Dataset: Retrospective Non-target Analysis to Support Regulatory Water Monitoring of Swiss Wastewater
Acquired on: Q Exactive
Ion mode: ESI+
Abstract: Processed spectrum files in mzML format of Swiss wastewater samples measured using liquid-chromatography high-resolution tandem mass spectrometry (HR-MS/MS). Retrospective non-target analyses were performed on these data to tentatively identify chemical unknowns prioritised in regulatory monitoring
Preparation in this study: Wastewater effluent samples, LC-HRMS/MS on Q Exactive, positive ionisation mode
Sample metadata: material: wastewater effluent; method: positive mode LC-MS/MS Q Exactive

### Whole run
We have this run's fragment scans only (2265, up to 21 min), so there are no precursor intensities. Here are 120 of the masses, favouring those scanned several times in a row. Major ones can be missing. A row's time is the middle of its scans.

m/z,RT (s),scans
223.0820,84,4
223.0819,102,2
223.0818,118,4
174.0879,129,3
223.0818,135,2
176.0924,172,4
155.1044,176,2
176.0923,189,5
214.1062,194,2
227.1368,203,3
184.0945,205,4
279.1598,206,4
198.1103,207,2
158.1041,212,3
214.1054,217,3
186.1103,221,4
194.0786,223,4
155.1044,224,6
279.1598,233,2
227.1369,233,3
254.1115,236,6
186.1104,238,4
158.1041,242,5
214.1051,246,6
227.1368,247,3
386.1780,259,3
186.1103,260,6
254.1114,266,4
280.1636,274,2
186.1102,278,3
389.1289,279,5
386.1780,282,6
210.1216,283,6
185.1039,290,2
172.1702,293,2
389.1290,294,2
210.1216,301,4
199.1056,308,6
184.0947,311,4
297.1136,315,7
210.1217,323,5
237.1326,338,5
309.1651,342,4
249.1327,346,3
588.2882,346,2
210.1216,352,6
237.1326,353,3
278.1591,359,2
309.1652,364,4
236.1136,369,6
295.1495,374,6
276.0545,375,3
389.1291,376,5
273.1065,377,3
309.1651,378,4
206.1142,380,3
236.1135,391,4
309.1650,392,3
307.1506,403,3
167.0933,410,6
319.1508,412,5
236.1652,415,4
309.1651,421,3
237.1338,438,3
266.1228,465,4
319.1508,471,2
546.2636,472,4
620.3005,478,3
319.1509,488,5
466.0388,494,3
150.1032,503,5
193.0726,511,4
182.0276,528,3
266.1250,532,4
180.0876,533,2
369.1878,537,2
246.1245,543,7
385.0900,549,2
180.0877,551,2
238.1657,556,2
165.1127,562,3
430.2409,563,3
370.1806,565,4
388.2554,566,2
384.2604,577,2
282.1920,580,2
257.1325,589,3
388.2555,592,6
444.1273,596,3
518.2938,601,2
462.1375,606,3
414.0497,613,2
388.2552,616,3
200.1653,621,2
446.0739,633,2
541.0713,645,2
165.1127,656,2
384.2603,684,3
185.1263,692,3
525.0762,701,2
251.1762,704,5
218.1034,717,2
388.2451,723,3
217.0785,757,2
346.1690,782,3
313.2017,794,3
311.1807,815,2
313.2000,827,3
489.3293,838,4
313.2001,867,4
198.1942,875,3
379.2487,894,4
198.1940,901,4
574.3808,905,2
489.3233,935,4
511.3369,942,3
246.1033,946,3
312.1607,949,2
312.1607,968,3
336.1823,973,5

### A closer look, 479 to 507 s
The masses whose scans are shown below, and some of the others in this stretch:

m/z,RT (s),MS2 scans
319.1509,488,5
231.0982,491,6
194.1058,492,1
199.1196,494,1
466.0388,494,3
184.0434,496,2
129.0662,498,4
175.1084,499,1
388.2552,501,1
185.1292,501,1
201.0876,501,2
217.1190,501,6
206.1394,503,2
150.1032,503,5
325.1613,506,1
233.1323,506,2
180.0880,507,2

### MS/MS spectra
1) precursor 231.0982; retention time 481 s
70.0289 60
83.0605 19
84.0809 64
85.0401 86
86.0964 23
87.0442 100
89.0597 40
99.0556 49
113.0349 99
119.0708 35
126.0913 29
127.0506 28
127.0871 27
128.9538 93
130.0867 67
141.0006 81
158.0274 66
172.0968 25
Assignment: Ion formula C9H15N2O5+; adduct and structure open.
Peak assignments: 70.0289 C3H4NO+; 83.0605 C4H7N2+; 84.0809 C5H10N+; 85.0401 C3H5N2O+; 86.0964 C5H12N+; 87.0442 C4H7O2+; 89.0597 C4H9O2+; 99.0556 C4H7N2O+; 113.0349 C4H5N2O2+; 119.0708 C5H11O3+; 126.0913 C7H12NO+; 127.0506 C5H7N2O2+; 127.0871 C6H11N2O+; 130.0867 C6H12NO2+; 172.0968 C8H14NO3+

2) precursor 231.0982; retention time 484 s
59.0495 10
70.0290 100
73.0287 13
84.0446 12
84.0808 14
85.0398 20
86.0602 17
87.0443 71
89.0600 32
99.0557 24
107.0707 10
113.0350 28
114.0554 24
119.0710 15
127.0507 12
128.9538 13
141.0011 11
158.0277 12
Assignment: Ion formula C9H15N2O5+; adduct and structure open.
Peak assignments: 59.0495 C3H7O+; 70.0290 C3H4NO+; 73.0287 C3H5O2+; 84.0446 C4H6NO+; 84.0808 C5H10N+; 85.0398 C3H5N2O+; 86.0602 C4H8NO+; 87.0443 C4H7O2+; 89.0600 C4H9O2+; 99.0557 C4H7N2O+; 107.0707 C4H11O3+; 113.0350 C4H5N2O2+; 114.0554 C5H8NO2+; 119.0710 C5H11O3+; 127.0507 C5H7N2O2+

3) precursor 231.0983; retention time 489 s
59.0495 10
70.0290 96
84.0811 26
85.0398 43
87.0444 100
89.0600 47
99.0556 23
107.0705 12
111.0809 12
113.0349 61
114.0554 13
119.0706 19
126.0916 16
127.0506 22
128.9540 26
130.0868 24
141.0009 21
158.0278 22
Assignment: Ion formula C9H15N2O5+; adduct and structure open.
Peak assignments: 59.0495 C3H7O+; 70.0290 C3H4NO+; 84.0811 C5H10N+; 85.0398 C3H5N2O+; 87.0444 C4H7O2+; 89.0600 C4H9O2+; 99.0556 C4H7N2O+; 107.0705 C4H11O3+; 111.0809 C7H11O+; 113.0349 C4H5N2O2+; 114.0554 C5H8NO2+; 119.0706 C5H11O3+; 126.0916 C7H12NO+; 127.0506 C5H7N2O2+; 130.0868 C6H12NO2+

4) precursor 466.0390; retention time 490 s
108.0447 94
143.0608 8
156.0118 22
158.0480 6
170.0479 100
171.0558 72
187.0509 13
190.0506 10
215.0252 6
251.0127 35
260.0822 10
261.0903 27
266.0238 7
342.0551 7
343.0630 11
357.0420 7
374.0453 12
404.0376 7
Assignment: Tentatively CC(=O)Nc1ccc(N=Nc2c(S(=O)(=O)O)cc3cc(S(=O)(=O)O)ccc3c2O)cc1 or a related isomer (C18H15N3O8S2, [M+H]+). Class: Naphthalenes.
Peak assignments: 108.0447 C6H6NO+; 143.0608 C9H7N2+; 156.0118 C6H6NO2S+; 171.0558 C10H7N2O+; 187.0509 C10H7N2O2+; 190.0506 C10H8NO3+; 260.0822 C16H10N3O+; 261.0903 C16H11N3O+•; 266.0238 C10H8N3O4S+; 342.0551 C16H12N3O4S+; 343.0630 C16H13N3O4S+•; 374.0453 C16H12N3O6S+; 404.0376 C17H14N3O5S2+

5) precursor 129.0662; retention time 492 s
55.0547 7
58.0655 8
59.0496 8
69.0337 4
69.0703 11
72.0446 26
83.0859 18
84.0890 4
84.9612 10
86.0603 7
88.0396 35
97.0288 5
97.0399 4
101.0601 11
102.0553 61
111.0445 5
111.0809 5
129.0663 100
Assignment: Ion formula C5H9N2O2+; adduct and structure open.
Peak assignments: 55.0547 C4H7+; 58.0655 C3H8N+; 59.0496 C3H7O+; 69.0337 C4H5O+; 72.0446 C3H6NO+; 86.0603 C4H8NO+; 88.0396 C3H6NO2+; 97.0399 C4H5N2O+; 102.0553 C4H8NO2+; 129.0663 C5H9N2O2+ precursor

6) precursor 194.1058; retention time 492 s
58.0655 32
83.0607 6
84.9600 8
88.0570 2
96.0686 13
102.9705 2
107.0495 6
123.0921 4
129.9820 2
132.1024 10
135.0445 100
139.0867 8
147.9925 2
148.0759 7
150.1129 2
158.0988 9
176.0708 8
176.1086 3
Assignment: Low-mass fragments fit 148.0759 C9H10NO+, 139.0867 C7H11N2O+, 83.0607 C4H7N2+, 58.0655 C3H8N+.

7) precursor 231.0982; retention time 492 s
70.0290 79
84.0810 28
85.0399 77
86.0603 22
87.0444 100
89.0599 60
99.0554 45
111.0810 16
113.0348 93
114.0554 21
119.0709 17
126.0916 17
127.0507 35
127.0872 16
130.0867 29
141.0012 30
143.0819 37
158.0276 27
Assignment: Ion formula C9H15N2O5+; adduct and structure open.
Peak assignments: 70.0290 C3H4NO+; 84.0810 C5H10N+; 85.0399 C3H5N2O+; 86.0603 C4H8NO+; 87.0444 C4H7O2+; 89.0599 C4H9O2+; 99.0554 C4H7N2O+; 111.0810 C7H11O+; 113.0348 C4H5N2O2+; 114.0554 C5H8NO2+; 119.0709 C5H11O3+; 126.0916 C7H12NO+; 127.0507 C5H7N2O2+; 127.0872 C6H11N2O+; 130.0867 C6H12NO2+; 143.0819 C6H11N2O2+

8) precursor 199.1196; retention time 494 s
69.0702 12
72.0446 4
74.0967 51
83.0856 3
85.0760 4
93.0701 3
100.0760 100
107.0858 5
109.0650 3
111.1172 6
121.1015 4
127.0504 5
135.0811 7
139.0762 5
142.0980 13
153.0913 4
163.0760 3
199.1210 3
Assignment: Ion C8H15N4O2+, likely [M+H]+ of C8H14N4O2; structure open.
Peak assignments: 69.0702 C5H9+; 74.0967 C4H12N+; 85.0760 C4H9N2+; 100.0760 C5H10NO+; 127.0504 C5H7N2O2+; 142.0980 C6H12N3O+; 199.1210 C8H15N4O2+ precursor

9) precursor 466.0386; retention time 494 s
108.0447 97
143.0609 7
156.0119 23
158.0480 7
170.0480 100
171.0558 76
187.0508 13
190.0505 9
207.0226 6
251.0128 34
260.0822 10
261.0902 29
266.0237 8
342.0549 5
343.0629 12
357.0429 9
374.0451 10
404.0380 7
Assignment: Tentatively CC(=O)Nc1ccc(N=Nc2c(S(=O)(=O)O)cc3cc(S(=O)(=O)O)ccc3c2O)cc1 or a related isomer (C18H15N3O8S2, [M+H]+). Class: Naphthalenes.
Peak assignments: 108.0447 C6H6NO+; 143.0609 C9H7N2+; 156.0119 C6H6NO2S+; 171.0558 C10H7N2O+; 187.0508 C10H7N2O2+; 190.0505 C10H8NO3+; 260.0822 C16H10N3O+; 261.0902 C16H11N3O+•; 266.0237 C10H8N3O4S+; 342.0549 C16H12N3O4S+; 343.0629 C16H13N3O4S+•; 374.0451 C16H12N3O6S+; 404.0380 C17H14N3O5S2+

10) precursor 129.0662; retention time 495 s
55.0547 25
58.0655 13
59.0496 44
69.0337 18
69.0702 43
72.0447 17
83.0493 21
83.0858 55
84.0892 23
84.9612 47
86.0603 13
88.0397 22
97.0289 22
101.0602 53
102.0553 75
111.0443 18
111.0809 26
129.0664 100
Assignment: Ion C5H9N2O2+, likely [M+H]+ of C5H8N2O2; structure open.

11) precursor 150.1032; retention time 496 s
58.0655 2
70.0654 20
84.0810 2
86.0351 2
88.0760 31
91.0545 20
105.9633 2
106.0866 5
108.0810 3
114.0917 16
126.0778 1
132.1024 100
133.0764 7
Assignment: Low-mass fragments fit 133.0764 C8H9N2+, 91.0545 C7H7+, 70.0654 C4H8N+. Often a marker: 91.0545 (benzyl or tropylium), 70.0654 (proline immonium); isomers are possible.

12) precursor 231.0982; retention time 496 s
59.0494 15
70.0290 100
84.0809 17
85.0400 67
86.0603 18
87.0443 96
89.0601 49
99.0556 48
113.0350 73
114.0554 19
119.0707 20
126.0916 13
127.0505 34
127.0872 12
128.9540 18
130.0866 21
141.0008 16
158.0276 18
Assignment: Ion formula C9H15N2O5+; adduct and structure open.
Peak assignments: 59.0494 C3H7O+; 70.0290 C3H4NO+; 84.0809 C5H10N+; 85.0400 C3H5N2O+; 86.0603 C4H8NO+; 87.0443 C4H7O2+; 89.0601 C4H9O2+; 99.0556 C4H7N2O+; 113.0350 C4H5N2O2+; 114.0554 C5H8NO2+; 119.0707 C5H11O3+; 126.0916 C7H12NO+; 127.0505 C5H7N2O2+; 127.0872 C6H11N2O+; 130.0866 C6H12NO2+

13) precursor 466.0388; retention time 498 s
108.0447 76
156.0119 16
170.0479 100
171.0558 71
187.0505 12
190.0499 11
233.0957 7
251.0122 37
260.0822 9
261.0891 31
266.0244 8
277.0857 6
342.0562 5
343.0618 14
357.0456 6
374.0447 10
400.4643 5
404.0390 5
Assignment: Tentatively CC(=O)Nc1ccc(N=Nc2c(S(=O)(=O)O)cc3cc(S(=O)(=O)O)ccc3c2O)cc1 or a related isomer (C18H15N3O8S2, [M+H]+). Class: Naphthalenes.
Peak assignments: 108.0447 C6H6NO+; 156.0119 C6H6NO2S+; 171.0558 C10H7N2O+; 187.0505 C10H7N2O2+; 190.0499 C10H8NO3+; 251.0122 C10H7N2O4S+; 260.0822 C16H10N3O+; 266.0244 C10H8N3O4S+; 342.0562 C16H12N3O4S+; 374.0447 C16H12N3O6S+; 404.0390 C17H14N3O5S2+

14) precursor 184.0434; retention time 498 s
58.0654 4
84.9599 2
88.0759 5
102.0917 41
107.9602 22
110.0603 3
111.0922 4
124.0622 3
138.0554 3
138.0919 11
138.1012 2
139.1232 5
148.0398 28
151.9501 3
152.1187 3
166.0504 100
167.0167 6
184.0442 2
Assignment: Not annotated.

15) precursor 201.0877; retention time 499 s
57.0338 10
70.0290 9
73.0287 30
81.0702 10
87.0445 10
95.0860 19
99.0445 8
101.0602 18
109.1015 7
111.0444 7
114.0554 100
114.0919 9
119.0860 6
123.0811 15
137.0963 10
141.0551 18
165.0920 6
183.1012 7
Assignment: Ion formula C8H13N2O4+; adduct and structure open.
Peak assignments: 57.0338 C3H5O+; 70.0290 C3H4NO+; 73.0287 C3H5O2+; 81.0702 C6H9+; 87.0445 C4H7O2+; 95.0860 C7H11+; 99.0445 C5H7O2+; 101.0602 C5H9O2+; 111.0444 C6H7O2+; 114.0554 C5H8NO2+; 114.0919 C6H12NO+; 141.0551 C7H9O3+

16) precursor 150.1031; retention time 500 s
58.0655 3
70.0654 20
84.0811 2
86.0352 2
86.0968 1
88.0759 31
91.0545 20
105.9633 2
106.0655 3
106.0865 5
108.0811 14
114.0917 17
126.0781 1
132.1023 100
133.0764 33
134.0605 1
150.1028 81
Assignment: Losses from the precursor: NH3 to 133.0764. Low-mass fragments fit 133.0764 C8H9N2+, 108.0811 C7H10N+, 91.0545 C7H7+, 70.0654 C4H8N+. Often a marker: 91.0545 (benzyl or tropylium), 70.0654 (proline immonium); isomers are possible.

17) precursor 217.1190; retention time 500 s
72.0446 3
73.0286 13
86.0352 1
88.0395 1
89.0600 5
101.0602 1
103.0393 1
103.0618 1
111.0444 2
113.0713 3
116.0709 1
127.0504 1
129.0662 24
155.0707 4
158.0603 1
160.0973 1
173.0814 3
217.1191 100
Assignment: Tentative composition C9H17N2O4+.
Peak assignments: 72.0446 C3H6NO+; 73.0286 C3H5O2+; 88.0395 C3H6NO2+; 89.0600 C4H9O2+; 111.0444 C6H7O2+; 113.0713 C5H9N2O+; 129.0662 C5H9N2O2+; 155.0707 C8H11O3+; 160.0973 C7H14NO3+; 173.0814 C8H13O4+; 217.1191 C9H17N2O4+ precursor

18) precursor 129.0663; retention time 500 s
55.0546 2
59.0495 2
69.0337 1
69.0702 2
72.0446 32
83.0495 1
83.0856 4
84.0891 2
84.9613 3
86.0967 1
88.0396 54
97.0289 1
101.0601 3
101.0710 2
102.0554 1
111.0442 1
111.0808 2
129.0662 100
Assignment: Ion formula C5H9N2O2+; adduct and structure open.
Peak assignments: 59.0495 C3H7O+; 72.0446 C3H6NO+; 88.0396 C3H6NO2+; 129.0662 C5H9N2O2+ precursor

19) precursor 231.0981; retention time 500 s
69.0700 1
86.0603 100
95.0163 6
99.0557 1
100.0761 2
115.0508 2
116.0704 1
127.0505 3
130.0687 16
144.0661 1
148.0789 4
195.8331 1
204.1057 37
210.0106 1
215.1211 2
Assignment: Ion formula C9H15N2O5+; adduct and structure open. This scan alone may not settle the call.
Peak assignments: 86.0603 C4H8NO+

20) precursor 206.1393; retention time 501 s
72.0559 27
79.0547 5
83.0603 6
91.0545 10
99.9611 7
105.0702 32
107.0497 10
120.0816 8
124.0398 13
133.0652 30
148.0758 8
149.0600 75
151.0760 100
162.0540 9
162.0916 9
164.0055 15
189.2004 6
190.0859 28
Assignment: Low-mass fragments fit 83.0603 C4H7N2+, 72.0559 C2H6N3+.

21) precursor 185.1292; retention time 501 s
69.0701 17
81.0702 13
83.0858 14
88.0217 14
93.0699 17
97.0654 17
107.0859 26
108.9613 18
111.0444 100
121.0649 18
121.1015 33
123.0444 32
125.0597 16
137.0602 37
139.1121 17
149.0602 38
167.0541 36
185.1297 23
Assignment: Tentative composition C9H17N2O2+.
Peak assignments: 69.0701 C5H9+; 81.0702 C6H9+; 83.0858 C6H11+; 93.0699 C7H9+; 97.0654 C6H9O+; 107.0859 C8H11+; 111.0444 C6H7O2+; 121.0649 C8H9O+; 125.0597 C7H9O2+; 185.1297 C9H17N2O2+ precursor

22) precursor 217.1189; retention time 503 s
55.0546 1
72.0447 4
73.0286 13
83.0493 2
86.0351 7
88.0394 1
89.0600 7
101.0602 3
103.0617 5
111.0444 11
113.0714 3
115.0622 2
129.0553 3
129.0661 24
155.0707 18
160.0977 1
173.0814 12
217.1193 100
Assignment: Tentative composition C9H17N2O4+.
Peak assignments: 55.0546 C4H7+; 72.0447 C3H6NO+; 73.0286 C3H5O2+; 83.0493 C5H7O+; 89.0600 C4H9O2+; 101.0602 C5H9O2+; 111.0444 C6H7O2+; 113.0714 C5H9N2O+; 129.0553 C6H9O3+; 129.0661 C5H9N2O2+; 155.0707 C8H11O3+; 160.0977 C7H14NO3+; 173.0814 C8H13O4+; 217.1193 C9H17N2O4+ precursor

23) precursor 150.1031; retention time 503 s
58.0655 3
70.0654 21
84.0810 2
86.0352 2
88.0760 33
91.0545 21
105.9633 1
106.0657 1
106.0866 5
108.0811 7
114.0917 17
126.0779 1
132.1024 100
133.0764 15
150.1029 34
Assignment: Ion C8H12N3+, likely [M+H]+ of C8H11N3; structure open.

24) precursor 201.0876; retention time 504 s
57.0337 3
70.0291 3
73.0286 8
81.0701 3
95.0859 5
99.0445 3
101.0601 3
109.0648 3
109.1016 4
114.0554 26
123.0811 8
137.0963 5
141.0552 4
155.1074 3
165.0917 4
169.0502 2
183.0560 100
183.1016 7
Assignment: Ion formula C8H13N2O4+; adduct and structure open. This scan alone may not settle the call. Much of the strong signal is not assigned to this ion.

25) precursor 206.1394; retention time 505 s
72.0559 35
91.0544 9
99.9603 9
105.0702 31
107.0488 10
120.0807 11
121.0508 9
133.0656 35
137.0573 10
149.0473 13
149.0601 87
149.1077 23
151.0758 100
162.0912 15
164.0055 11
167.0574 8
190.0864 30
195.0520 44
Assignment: Low-mass fragments fit 149.1077 C9H13N2+, 72.0559 C2H6N3+.

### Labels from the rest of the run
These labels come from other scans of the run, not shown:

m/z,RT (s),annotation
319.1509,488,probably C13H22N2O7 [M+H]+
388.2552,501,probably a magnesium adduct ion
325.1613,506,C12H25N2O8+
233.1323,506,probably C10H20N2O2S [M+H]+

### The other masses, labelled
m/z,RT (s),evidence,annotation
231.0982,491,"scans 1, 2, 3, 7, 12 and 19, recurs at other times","C9H15N2O5+ (perhaps background, or a peak's tail)"
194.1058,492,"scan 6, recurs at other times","unassigned (perhaps background, or a peak's tail)"
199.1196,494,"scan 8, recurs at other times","probably C8H14N4O2 [M+H]+ (perhaps background, or a peak's tail)"
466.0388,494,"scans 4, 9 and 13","tentatively CC(=O)Nc1ccc(N=Nc2c(S(=O)(=O)O)cc3cc(S(=O)(=O)O)ccc3c2O)cc1 or an isomer, C18H15N3O8S2 [M+H]+"
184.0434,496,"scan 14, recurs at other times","unassigned (perhaps background, or a peak's tail)"
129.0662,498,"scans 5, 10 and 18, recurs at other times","probably C5H8N2O2 [M+H]+ (perhaps background, or a peak's tail)"
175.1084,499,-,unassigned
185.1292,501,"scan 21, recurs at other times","tentatively C9H17N2O2+ (perhaps background, or a peak's tail)"
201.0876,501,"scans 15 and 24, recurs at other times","C8H13N2O4+ (perhaps background, or a peak's tail)"
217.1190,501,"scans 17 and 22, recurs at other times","tentatively C9H17N2O4+ (perhaps background, or a peak's tail)"
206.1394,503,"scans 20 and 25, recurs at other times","unassigned (perhaps background, or a peak's tail)"
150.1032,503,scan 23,probably C8H11N3 [M+H]+
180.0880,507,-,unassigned